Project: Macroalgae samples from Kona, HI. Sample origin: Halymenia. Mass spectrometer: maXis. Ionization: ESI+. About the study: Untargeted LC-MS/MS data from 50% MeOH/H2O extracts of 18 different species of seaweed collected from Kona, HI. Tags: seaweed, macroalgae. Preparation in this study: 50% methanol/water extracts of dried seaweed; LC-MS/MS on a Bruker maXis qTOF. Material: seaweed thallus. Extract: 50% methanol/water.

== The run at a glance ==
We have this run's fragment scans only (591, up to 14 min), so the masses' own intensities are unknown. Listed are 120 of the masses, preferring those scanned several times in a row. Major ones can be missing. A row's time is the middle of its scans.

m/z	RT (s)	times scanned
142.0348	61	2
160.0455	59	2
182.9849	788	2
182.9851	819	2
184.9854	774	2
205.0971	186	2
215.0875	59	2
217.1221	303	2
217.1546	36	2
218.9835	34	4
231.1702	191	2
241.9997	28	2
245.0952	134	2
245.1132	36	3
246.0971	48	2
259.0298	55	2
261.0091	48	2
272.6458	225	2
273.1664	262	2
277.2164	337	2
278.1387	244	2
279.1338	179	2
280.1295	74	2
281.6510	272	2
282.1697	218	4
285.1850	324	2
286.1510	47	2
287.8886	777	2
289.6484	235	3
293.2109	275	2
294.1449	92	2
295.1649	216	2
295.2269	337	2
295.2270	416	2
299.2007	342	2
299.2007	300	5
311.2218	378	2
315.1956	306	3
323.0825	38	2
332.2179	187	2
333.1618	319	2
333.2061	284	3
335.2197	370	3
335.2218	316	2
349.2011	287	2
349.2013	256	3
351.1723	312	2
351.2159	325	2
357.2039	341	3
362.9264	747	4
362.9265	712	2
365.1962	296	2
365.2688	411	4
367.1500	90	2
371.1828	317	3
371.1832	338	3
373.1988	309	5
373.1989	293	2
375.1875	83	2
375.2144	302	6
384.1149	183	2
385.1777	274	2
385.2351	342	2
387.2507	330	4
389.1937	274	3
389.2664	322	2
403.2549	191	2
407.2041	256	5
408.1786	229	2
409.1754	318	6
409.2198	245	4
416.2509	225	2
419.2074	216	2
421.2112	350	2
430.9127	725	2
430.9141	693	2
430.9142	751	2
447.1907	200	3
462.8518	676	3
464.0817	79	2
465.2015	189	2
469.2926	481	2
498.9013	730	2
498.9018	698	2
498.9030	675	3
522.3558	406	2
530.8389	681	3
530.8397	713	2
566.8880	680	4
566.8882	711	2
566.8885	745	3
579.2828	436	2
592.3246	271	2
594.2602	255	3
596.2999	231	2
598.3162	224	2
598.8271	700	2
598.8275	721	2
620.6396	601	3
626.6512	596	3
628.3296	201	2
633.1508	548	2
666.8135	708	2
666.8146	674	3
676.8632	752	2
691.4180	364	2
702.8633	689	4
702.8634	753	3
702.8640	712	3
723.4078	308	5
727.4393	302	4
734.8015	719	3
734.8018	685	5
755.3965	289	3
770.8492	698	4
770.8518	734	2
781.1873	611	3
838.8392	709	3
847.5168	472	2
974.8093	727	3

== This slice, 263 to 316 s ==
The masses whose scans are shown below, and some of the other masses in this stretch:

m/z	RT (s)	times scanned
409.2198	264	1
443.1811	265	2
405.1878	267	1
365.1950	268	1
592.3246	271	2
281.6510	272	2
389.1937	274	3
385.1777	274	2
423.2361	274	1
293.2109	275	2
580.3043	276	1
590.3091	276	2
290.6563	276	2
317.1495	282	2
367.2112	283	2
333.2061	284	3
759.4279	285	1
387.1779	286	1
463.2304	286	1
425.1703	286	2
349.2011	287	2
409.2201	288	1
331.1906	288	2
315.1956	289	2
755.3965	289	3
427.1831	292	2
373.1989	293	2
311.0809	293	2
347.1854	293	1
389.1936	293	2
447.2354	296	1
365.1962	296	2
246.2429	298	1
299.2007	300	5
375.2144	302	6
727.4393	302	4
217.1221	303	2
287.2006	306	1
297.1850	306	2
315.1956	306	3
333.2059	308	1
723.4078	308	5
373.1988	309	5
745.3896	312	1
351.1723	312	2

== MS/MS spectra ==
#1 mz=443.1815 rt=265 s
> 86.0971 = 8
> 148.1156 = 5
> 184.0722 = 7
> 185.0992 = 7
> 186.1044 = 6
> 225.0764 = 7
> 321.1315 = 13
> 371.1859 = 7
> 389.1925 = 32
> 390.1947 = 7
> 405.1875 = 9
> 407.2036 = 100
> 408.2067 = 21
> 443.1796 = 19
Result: Neutral losses: HCl to 407.2036. Small ions: 86.0971 C5H12N+.

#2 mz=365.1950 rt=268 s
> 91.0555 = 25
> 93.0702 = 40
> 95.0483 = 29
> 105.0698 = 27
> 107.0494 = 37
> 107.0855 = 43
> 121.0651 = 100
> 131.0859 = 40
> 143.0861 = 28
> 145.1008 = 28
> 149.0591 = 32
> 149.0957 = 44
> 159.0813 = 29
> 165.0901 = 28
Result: Ion C20H29O6+, likely [M+H]+ of C20H28O6; structure open.
Structure candidates for C20H28O6 [M+H]+, most likely first: CC12CCC(=O)C=C1CCC1C2C(O)CC2(C)C1CCC2(O)OC(=O)O: 11%; other: 89%
Annotated peaks: 93.0702 C7H9+; 95.0483 C6H7O+; 105.0698 C8H9+; 107.0494 C7H7O+; 107.0855 C8H11+; 121.0651 C8H9O+; 131.0859 C10H11+; 143.0861 C11H11+; 145.1008 C11H13+; 149.0591 C9H9O2+; 149.0957 C10H13O+; 159.0813 C11H11O+; 165.0901 C10H13O2+

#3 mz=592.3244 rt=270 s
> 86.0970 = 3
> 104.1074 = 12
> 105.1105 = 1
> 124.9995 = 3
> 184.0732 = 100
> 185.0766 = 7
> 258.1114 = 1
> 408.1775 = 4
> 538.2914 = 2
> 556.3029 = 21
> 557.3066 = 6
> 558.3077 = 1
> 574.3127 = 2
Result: Tentative composition C28H51NO10P+. Another ion of the same compound would help confirm this.
Annotated peaks: 104.1074 C5H14NO+; 184.0732 C5H15NO4P+; 556.3029 C28H47NO8P+ (loss of 2 H2O)

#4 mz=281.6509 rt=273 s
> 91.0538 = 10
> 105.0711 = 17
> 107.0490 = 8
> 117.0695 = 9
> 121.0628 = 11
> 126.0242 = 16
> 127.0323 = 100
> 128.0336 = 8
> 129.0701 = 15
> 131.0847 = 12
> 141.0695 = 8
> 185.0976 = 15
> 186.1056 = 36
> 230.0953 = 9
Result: No confident match or formula.

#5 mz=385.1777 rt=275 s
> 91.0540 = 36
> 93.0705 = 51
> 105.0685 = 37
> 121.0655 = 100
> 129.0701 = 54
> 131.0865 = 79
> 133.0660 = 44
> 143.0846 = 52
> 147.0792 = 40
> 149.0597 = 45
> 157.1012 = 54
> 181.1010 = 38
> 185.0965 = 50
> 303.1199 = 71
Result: Small ions: 157.1012 C12H13+, 129.0701 C10H9+, 121.0655 C8H9O+, 93.0705 C7H9+, 91.0540 C7H7+.

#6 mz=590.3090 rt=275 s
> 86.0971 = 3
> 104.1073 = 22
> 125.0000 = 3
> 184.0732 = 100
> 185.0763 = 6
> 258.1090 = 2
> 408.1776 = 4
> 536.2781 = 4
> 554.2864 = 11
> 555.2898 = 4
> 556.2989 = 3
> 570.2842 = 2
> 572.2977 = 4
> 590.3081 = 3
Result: Tentative composition C28H49NO10P+.
Structure candidates, most likely first: 2-(prostaglandin G2)-glycero-3-phosphocholine, CCCCCC(C=CC1C2CC(OO2)C1CC=CCCCC(=O)OC(CO)COP(=O)([O-])OCC[N+](C)(C)C)OO as [M+H-H2O]+: 7%; CCC=CCC(O)C=CC1C2CC(OO2)C1CC=CCCCC(=O)OC(CO)COP(=O)([O-])OCC[N+](C)(C)C as [M+H]+ (in silico): 4%; other: 89%
Annotated peaks: 104.1073 C5H14NO+; 184.0732 C5H15NO4P+; 536.2781 C28H43NO7P+ (loss of 3 H2O); 554.2864 C28H45NO8P+ (loss of 2 H2O); 572.2977 C28H47NO9P+ (loss of H2O); 590.3081 C28H49NO10P+ precursor

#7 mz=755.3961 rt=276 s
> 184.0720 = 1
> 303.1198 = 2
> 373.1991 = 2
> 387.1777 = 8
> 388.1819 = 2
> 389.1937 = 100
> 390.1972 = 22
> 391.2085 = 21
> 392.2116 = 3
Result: Ranked ion formulas (unconfirmed): C40H60NaO12+ 0.08.

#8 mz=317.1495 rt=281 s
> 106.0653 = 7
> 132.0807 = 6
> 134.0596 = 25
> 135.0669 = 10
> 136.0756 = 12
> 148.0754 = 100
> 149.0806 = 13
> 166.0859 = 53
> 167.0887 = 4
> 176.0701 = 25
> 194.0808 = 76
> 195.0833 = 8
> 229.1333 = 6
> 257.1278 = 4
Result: Ion C17H21N2O4+, likely [M+H]+ of C17H20N2O4; structure open.
Structure candidates for C17H20N2O4 [M+H]+, most likely first: Cc1c(C=O)[nH]c(Cc2[nH]c(C=O)c(C)c2CCC(=O)O)c1C (in silico): 13%; Cc1c(C=O)[nH]c(Cc2[nH]c(C=O)c(CCC(=O)O)c2C)c1C (in silico): 3%; other: 84%
Annotated peaks: 106.0653 C7H8N+; 132.0807 C9H10N+; 134.0596 C8H8NO+; 136.0756 C8H10NO+; 148.0754 C9H10NO+; 166.0859 C9H12NO2+; 176.0701 C10H10NO2+; 194.0808 C10H12NO3+; 229.1333 C14H17N2O+ (loss of C3H4O3)

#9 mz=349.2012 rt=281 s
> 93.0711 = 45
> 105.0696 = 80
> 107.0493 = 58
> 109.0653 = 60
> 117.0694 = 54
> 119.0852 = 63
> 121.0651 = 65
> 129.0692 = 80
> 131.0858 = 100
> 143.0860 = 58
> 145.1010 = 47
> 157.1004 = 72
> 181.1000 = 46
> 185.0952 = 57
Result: Ion C20H29O5+, likely [M+H]+ of C20H28O5; structure open.
Structure candidates for C20H28O5 [M+H]+, most likely first: CCC=CCC1C(=O)C=CC1(CCCCC1CCC(=O)O1)OC(C)=O: 7%; other: 93%
Annotated peaks: 105.0696 C8H9+; 107.0493 C7H7O+; 109.0653 C7H9O+; 117.0694 C9H9+; 119.0852 C9H11+; 121.0651 C8H9O+; 129.0692 C10H9+; 131.0858 C10H11+; 143.0860 C11H11+; 145.1010 C11H13+; 157.1004 C12H13+; 185.0952 C13H13O+

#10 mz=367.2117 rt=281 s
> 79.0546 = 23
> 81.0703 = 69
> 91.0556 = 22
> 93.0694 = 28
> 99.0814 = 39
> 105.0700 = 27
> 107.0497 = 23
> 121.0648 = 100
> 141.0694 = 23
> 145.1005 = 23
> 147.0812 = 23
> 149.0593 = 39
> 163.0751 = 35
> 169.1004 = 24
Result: The ion is C20H31O6+.
Annotated peaks: 79.0546 C6H7+; 81.0703 C6H9+; 93.0694 C7H9+; 99.0814 C6H11O+; 105.0700 C8H9+; 107.0497 C7H7O+; 121.0648 C8H9O+; 141.0694 C11H9+; 145.1005 C11H13+; 147.0812 C10H11O+; 149.0593 C9H9O2+; 163.0751 C10H11O2+; 169.1004 C13H13+

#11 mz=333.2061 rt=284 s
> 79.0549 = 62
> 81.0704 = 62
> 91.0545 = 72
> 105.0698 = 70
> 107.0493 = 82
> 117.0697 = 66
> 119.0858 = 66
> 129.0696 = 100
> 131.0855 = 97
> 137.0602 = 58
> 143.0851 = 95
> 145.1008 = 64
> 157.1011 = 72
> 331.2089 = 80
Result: The ion is C20H29O4+.
Annotated peaks: 79.0549 C6H7+; 81.0704 C6H9+; 91.0545 C7H7+; 105.0698 C8H9+; 107.0493 C7H7O+; 117.0697 C9H9+; 119.0858 C9H11+; 129.0696 C10H9+; 131.0855 C10H11+; 137.0602 C8H9O2+; 143.0851 C11H11+; 145.1008 C11H13+; 157.1011 C12H13+

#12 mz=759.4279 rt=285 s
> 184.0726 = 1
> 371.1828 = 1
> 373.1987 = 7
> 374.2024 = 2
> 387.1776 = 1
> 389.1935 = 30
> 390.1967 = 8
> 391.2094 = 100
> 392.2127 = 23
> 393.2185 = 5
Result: Tentative composition C40H64NaO12+.
Annotated peaks: 373.1987 C20H30NaO5+; 389.1935 C20H30NaO6+; 391.2094 C20H32NaO6+

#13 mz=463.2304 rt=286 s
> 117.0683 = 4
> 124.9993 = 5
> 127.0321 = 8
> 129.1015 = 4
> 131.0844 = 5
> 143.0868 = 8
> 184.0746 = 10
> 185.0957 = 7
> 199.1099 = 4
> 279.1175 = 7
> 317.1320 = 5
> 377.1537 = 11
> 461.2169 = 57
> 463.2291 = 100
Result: Unknown.

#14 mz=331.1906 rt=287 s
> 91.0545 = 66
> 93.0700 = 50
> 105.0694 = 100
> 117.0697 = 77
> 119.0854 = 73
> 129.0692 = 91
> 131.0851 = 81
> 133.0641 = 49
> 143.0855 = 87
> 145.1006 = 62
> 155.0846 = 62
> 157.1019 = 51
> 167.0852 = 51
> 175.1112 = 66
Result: Ion C20H27O4+, likely [M+H]+ of C20H26O4; structure open.
Annotated peaks: 91.0545 C7H7+; 93.0700 C7H9+; 105.0694 C8H9+; 117.0697 C9H9+; 119.0854 C9H11+; 129.0692 C10H9+; 131.0851 C10H11+; 133.0641 C9H9O+; 143.0855 C11H11+; 145.1006 C11H13+; 157.1019 C12H13+; 167.0852 C13H11+; 175.1112 C12H15O+

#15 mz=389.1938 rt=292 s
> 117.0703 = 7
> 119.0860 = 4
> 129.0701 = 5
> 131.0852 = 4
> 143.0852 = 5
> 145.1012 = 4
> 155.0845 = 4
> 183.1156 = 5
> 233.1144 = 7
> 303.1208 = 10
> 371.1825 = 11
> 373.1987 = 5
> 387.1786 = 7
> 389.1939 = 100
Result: Ion C20H30NaO6+, likely [M+Na]+ of C20H30O6; structure open.
Annotated peaks: 117.0703 C9H9+; 119.0860 C9H11+; 129.0701 C10H9+; 131.0852 C10H11+; 143.0852 C11H11+; 145.1012 C11H13+; 233.1144 C12H18NaO3+; 303.1208 C15H20NaO5+ (loss of C5H10O); 371.1825 C20H28NaO5+ (loss of H2O); 389.1939 C20H30NaO6+ precursor

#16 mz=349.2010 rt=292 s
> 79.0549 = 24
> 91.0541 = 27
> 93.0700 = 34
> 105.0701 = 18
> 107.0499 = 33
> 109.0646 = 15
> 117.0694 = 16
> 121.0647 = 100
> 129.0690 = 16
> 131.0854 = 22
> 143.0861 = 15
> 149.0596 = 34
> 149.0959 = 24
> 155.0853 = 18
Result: Level 3: related to the [M+H]+ ion of Hydrocortisone, CC12CCC(=O)C=C1CCC1C2C(O)CC2(C)C1CCC2(O)C(=O)CO, with -CH2 (-14.0157 Da). That gives C20H28O5 ([M+H]+). Treat the relationship as a lead only.
Annotated peaks: 79.0549 C6H7+; 91.0541 C7H7+; 93.0700 C7H9+; 105.0701 C8H9+; 107.0499 C7H7O+; 109.0646 C7H9O+; 117.0694 C9H9+; 121.0647 C8H9O+; 129.0690 C10H9+; 131.0854 C10H11+; 143.0861 C11H11+; 149.0959 C10H13O+; 155.0853 C12H11+

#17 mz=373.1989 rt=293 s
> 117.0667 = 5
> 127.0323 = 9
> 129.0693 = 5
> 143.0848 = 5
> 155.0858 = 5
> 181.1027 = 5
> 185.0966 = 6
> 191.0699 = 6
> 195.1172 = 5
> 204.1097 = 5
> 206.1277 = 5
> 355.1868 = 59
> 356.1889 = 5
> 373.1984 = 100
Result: The ion is C20H30NaO5+.
Annotated peaks: 129.0693 C10H9+; 143.0848 C11H11+; 155.0858 C12H11+; 185.0966 C13H13O+; 191.0699 C11H11O3+; 195.1172 C15H15+; 355.1868 C20H28NaO4+ (loss of H2O); 373.1984 C20H30NaO5+ precursor

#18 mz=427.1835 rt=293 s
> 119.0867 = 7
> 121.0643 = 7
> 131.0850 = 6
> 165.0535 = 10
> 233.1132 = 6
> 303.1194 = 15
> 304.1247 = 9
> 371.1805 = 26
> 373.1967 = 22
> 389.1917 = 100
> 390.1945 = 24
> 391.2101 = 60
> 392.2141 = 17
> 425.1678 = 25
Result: Small ions: 131.0850 C10H11+.

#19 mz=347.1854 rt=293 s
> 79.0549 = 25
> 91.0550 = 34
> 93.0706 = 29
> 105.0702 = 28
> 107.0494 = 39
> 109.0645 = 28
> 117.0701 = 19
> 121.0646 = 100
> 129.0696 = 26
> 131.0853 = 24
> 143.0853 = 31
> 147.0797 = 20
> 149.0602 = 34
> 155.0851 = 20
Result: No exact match. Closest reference: Hydrocortisone, CC12CCC(=O)C=C1CCC1C2C(O)CC2(C)C1CCC2(O)C(=O)CO ([M+H]+ 363.2166), shifted by -16.0313 (-CH4). Ion C20H27O5+, neutral C20H26O5. The formula is firmer than the structure.
Annotated peaks: 79.0549 C6H7+; 91.0550 C7H7+; 93.0706 C7H9+; 105.0702 C8H9+; 107.0494 C7H7O+; 109.0645 C7H9O+; 117.0701 C9H9+; 121.0646 C8H9O+; 129.0696 C10H9+; 131.0853 C10H11+; 143.0853 C11H11+; 147.0797 C10H11O+; 155.0851 C12H11+

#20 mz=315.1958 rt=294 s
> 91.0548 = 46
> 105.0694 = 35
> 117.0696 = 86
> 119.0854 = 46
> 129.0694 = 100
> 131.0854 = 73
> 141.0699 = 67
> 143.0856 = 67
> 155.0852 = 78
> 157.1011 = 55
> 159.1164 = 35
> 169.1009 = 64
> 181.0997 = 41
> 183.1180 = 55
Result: The ion is C20H27O3+.
Annotated peaks: 91.0548 C7H7+; 105.0694 C8H9+; 117.0696 C9H9+; 119.0854 C9H11+; 129.0694 C10H9+; 131.0854 C10H11+; 141.0699 C11H9+; 143.0856 C11H11+; 155.0852 C12H11+; 157.1011 C12H13+; 159.1164 C12H15+; 169.1009 C13H13+

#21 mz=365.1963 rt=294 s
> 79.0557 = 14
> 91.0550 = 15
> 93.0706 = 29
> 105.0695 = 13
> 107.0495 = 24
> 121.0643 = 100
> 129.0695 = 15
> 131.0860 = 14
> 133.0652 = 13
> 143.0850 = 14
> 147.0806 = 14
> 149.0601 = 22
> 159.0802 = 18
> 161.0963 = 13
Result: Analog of Hydrocortisone (CC12CCC(=O)C=C1CCC1C2C(O)CC2(C)C1CCC2(O)C(=O)CO); mass difference +1.9793, +O -CH2. That gives C20H28O6 ([M+H]+). Treat the relationship as a lead only.
Annotated peaks: 91.0550 C7H7+; 93.0706 C7H9+; 105.0695 C8H9+; 107.0495 C7H7O+; 121.0643 C8H9O+; 129.0695 C10H9+; 131.0860 C10H11+; 133.0652 C9H9O+; 143.0850 C11H11+; 147.0806 C10H11O+; 149.0601 C9H9O2+; 159.0802 C11H11O+; 161.0963 C11H13O+

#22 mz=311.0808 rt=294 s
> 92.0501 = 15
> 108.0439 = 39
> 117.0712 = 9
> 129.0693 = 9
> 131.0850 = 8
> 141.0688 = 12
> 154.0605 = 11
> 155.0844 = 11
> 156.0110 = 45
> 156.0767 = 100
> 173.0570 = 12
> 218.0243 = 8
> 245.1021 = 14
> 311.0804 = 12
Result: Level 3: C12H14N4O4S | [M+H]+ | Sulfadimethoxine or isomer | O=S(=O)(Nc1cc(OC)nc(OC)n1)c1ccc(N)cc1 The isomer Sulfadoxine (COc1ncnc(NS(=O)(=O)c2ccc(N)cc2)c1OC) fits about as well.
Annotated peaks: 92.0501 C6H6N+; 108.0439 C6H6NO+; 154.0605 C6H8N3O2+; 156.0110 C6H6NO2S+; 156.0767 C6H10N3O2+; 245.1021 C12H13N4O2+ (loss of H2O2S); 311.0804 C12H15N4O4S+ precursor

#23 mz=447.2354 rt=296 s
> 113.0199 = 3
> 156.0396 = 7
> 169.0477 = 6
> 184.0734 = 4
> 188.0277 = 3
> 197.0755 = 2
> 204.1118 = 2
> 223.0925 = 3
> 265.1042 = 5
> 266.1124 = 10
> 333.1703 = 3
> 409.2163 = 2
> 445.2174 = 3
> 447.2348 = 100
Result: Unknown.

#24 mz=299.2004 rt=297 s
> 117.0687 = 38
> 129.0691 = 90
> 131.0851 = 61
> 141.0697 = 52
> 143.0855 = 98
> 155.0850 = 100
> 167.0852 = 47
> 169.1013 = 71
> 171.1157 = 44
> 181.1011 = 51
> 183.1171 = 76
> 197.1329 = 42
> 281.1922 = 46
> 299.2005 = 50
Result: The ion is C20H27O2+.
Structure candidates for C20H28O3 [M+H-H2O]+, most likely first: 15-deoxy-PGJ2, CCCCCC=CC=C1C(=O)C=CC1CC=CCCCC(=O)O: 48%; CCC=CCC1C(=O)C=CC1CC=CCC=CCCCC(=O)O: 5%; other: 47%
Annotated peaks: 129.0691 C10H9+; 131.0851 C10H11+; 141.0697 C11H9+; 143.0855 C11H11+; 155.0850 C12H11+; 167.0852 C13H11+; 169.1013 C13H13+; 181.1011 C14H13+; 183.1171 C14H15+; 197.1329 C15H17+; 299.2005 C20H27O2+ precursor

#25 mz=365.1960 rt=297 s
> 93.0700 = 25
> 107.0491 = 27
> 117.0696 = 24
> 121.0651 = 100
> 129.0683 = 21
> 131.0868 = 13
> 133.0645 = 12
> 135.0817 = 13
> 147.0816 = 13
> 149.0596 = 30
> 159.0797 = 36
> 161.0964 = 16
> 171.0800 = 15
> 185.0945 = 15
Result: Ion C20H29O6+, likely [M+H]+ of C20H28O6; structure open.
Annotated peaks: 93.0700 C7H9+; 107.0491 C7H7O+; 117.0696 C9H9+; 121.0651 C8H9O+; 133.0645 C9H9O+; 149.0596 C9H9O2+; 159.0797 C11H11O+; 161.0964 C11H13O+; 171.0800 C12H11O+

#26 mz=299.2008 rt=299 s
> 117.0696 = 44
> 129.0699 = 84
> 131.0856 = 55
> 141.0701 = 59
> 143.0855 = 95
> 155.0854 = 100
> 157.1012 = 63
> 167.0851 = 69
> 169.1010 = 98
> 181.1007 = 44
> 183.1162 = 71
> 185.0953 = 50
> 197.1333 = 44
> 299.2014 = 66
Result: The ion is C20H27O2+.
Annotated peaks: 117.0696 C9H9+; 129.0699 C10H9+; 131.0856 C10H11+; 141.0701 C11H9+; 143.0855 C11H11+; 155.0854 C12H11+; 157.1012 C12H13+; 167.0851 C13H11+; 169.1010 C13H13+; 181.1007 C14H13+; 183.1162 C14H15+; 185.0953 C13H13O+; 197.1333 C15H17+; 299.2014 C20H27O2+ precursor

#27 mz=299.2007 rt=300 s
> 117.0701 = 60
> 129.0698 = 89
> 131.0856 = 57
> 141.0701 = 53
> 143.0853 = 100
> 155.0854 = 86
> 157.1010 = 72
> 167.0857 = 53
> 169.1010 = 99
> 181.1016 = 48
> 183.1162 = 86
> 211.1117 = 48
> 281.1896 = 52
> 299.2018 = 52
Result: The ion is C20H27O2+.
Annotated peaks: 117.0701 C9H9+; 129.0698 C10H9+; 131.0856 C10H11+; 141.0701 C11H9+; 143.0853 C11H11+; 155.0854 C12H11+; 157.1010 C12H13+; 167.0857 C13H11+; 169.1010 C13H13+; 181.1016 C14H13+; 183.1162 C14H15+; 211.1117 C15H15O+ (loss of C5H12O); 281.1896 C20H25O+ (loss of H2O); 299.2018 C20H27O2+ precursor

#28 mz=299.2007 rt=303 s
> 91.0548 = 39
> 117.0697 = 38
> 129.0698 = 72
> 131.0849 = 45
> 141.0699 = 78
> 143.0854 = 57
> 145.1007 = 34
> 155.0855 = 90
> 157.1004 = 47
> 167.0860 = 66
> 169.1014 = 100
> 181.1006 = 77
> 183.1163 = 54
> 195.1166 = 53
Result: The ion is C20H27O2+.
Annotated peaks: 91.0548 C7H7+; 117.0697 C9H9+; 129.0698 C10H9+; 131.0849 C10H11+; 141.0699 C11H9+; 143.0854 C11H11+; 145.1007 C11H13+; 155.0855 C12H11+; 157.1004 C12H13+; 167.0860 C13H11+; 169.1014 C13H13+; 181.1006 C14H13+; 183.1163 C14H15+; 195.1166 C15H15+

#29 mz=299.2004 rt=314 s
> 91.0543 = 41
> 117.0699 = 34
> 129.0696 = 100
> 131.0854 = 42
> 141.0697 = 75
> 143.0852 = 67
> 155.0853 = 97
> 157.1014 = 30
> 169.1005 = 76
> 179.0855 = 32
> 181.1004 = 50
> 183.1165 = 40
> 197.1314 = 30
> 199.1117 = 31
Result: The ion is C20H27O2+.
Annotated peaks: 91.0543 C7H7+; 117.0699 C9H9+; 129.0696 C10H9+; 131.0854 C10H11+; 141.0697 C11H9+; 143.0852 C11H11+; 155.0853 C12H11+; 157.1014 C12H13+; 169.1005 C13H13+; 181.1004 C14H13+; 183.1165 C14H15+; 199.1117 C14H15O+

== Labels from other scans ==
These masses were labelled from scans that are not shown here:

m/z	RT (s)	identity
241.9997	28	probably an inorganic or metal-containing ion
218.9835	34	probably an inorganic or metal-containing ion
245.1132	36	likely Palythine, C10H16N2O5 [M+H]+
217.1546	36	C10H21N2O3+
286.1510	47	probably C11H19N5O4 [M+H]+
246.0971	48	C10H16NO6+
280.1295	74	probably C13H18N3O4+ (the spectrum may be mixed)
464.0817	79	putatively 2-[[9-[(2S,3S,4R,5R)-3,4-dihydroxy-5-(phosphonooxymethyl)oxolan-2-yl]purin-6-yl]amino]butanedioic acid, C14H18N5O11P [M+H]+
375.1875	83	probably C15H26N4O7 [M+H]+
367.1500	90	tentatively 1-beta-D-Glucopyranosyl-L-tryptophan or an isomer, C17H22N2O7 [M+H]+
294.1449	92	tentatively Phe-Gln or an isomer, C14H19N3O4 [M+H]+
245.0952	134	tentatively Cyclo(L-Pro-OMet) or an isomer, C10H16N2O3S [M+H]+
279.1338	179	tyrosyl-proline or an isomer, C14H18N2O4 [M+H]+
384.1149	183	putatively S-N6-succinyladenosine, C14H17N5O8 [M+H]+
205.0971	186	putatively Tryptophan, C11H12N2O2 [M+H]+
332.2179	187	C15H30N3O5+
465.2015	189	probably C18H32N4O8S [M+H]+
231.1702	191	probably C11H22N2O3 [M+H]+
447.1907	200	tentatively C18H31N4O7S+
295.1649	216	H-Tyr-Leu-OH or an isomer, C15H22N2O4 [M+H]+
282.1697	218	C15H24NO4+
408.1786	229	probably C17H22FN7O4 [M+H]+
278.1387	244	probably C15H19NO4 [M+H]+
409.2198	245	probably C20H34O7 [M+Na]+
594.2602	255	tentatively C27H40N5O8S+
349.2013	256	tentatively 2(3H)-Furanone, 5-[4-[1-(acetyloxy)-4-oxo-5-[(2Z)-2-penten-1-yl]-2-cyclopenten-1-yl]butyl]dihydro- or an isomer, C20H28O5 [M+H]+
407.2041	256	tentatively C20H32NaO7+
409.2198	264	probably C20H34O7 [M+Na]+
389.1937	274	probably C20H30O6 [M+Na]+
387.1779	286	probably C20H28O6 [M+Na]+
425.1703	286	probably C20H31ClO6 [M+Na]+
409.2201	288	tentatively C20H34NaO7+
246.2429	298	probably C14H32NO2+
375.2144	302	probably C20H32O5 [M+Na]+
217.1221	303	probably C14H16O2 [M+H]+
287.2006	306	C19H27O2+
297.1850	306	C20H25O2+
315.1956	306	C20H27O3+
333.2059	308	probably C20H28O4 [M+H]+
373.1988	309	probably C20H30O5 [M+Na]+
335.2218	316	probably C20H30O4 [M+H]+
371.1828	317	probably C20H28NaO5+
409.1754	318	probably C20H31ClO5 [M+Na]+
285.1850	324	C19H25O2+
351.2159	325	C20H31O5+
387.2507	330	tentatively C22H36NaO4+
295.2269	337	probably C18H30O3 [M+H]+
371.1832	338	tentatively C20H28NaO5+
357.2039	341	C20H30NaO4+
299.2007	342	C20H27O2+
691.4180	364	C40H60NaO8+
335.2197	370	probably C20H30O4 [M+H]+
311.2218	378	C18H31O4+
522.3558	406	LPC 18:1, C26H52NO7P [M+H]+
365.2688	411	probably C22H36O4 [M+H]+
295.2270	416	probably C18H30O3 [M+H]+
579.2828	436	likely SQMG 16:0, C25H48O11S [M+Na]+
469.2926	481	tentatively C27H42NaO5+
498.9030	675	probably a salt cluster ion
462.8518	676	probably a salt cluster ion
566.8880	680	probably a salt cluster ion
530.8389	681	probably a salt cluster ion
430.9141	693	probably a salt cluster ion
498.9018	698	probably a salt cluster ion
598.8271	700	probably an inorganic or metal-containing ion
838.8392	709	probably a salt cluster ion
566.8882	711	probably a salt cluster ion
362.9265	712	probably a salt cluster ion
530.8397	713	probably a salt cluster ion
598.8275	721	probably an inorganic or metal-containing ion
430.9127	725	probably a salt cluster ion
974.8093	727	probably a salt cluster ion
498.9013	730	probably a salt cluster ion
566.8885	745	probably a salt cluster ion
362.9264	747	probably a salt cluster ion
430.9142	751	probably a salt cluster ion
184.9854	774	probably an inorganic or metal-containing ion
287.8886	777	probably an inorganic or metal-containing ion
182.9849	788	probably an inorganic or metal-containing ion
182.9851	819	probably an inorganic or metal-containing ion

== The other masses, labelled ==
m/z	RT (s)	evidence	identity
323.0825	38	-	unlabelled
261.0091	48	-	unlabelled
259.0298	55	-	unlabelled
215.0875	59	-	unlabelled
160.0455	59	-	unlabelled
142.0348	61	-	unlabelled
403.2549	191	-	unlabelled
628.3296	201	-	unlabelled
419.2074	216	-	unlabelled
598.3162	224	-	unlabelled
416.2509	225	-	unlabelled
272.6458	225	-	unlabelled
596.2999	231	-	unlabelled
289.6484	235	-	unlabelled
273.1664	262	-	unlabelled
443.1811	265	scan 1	unlabelled
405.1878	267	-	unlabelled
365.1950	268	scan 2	probably C20H28O6 [M+H]+
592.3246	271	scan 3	tentatively C28H51NO10P+
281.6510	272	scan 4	unlabelled
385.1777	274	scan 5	unlabelled
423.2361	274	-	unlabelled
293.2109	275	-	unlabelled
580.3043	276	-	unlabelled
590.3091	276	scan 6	tentatively C28H49NO10P+
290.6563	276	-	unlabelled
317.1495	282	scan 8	probably C17H20N2O4 [M+H]+
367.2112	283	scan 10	C20H31O6+
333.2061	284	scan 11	C20H29O4+
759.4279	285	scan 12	tentatively C40H64NaO12+
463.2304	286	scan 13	unlabelled
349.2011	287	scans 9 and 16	probably C20H28O5 [M+H]+
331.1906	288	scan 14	probably C20H26O4 [M+H]+
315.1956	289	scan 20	C20H27O3+
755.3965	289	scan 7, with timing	probably [2M+Na]+ of the molecule that gives 389.1936 (C20H30O6)
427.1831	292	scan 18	unlabelled
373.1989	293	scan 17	C20H30NaO5+
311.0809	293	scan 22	tentatively Sulfadimethoxine or an isomer, C12H14N4O4S [M+H]+, often an added standard
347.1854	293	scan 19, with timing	probably [M+H-H2O]+ of the molecule that gives 365.1962 (C20H28O6)
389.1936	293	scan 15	probably C20H30O6 [M+Na]+
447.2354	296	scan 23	unlabelled
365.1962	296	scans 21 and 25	probably C20H28O6 [M+H]+
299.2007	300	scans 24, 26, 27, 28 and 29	C20H27O2+
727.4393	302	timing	probably [2M+Na]+ of the molecule that gives 375.2144 (C20H32O5)
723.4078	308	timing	probably [2M+Na]+ of the molecule that gives 373.1988 (C20H30O5)
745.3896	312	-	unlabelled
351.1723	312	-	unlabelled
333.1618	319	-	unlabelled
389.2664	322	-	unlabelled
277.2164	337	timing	probably [M+H-H2O]+ of the molecule that gives 295.2269 (C18H30O3)
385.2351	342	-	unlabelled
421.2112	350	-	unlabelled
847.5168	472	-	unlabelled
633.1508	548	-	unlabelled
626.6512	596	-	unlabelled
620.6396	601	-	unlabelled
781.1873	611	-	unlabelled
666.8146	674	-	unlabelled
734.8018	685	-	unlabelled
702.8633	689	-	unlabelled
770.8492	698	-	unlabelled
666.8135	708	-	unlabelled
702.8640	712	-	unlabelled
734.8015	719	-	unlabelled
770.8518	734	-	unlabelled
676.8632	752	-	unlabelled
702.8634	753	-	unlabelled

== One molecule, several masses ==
- At 293 s, 2 masses probably come from one molecule, C20H30O6: 389.1936 [M+Na]+ and 755.3965 [2M+Na]+.
- At 296 s, 2 masses probably come from one molecule, C20H28O6: 365.1962 [M+H]+ and 347.1854 [M+H-H2O]+.
- At 302 s, 2 masses probably come from one molecule, C20H32O5: 375.2144 [M+Na]+ and 727.4393 [2M+Na]+.
- At 309 s, 2 masses probably come from one molecule, C20H30O5: 373.1988 [M+Na]+ and 723.4078 [2M+Na]+.
- At 337 s, 2 masses probably come from one molecule, C18H30O3: 295.2269 [M+H]+ and 277.2164 [M+H-H2O]+.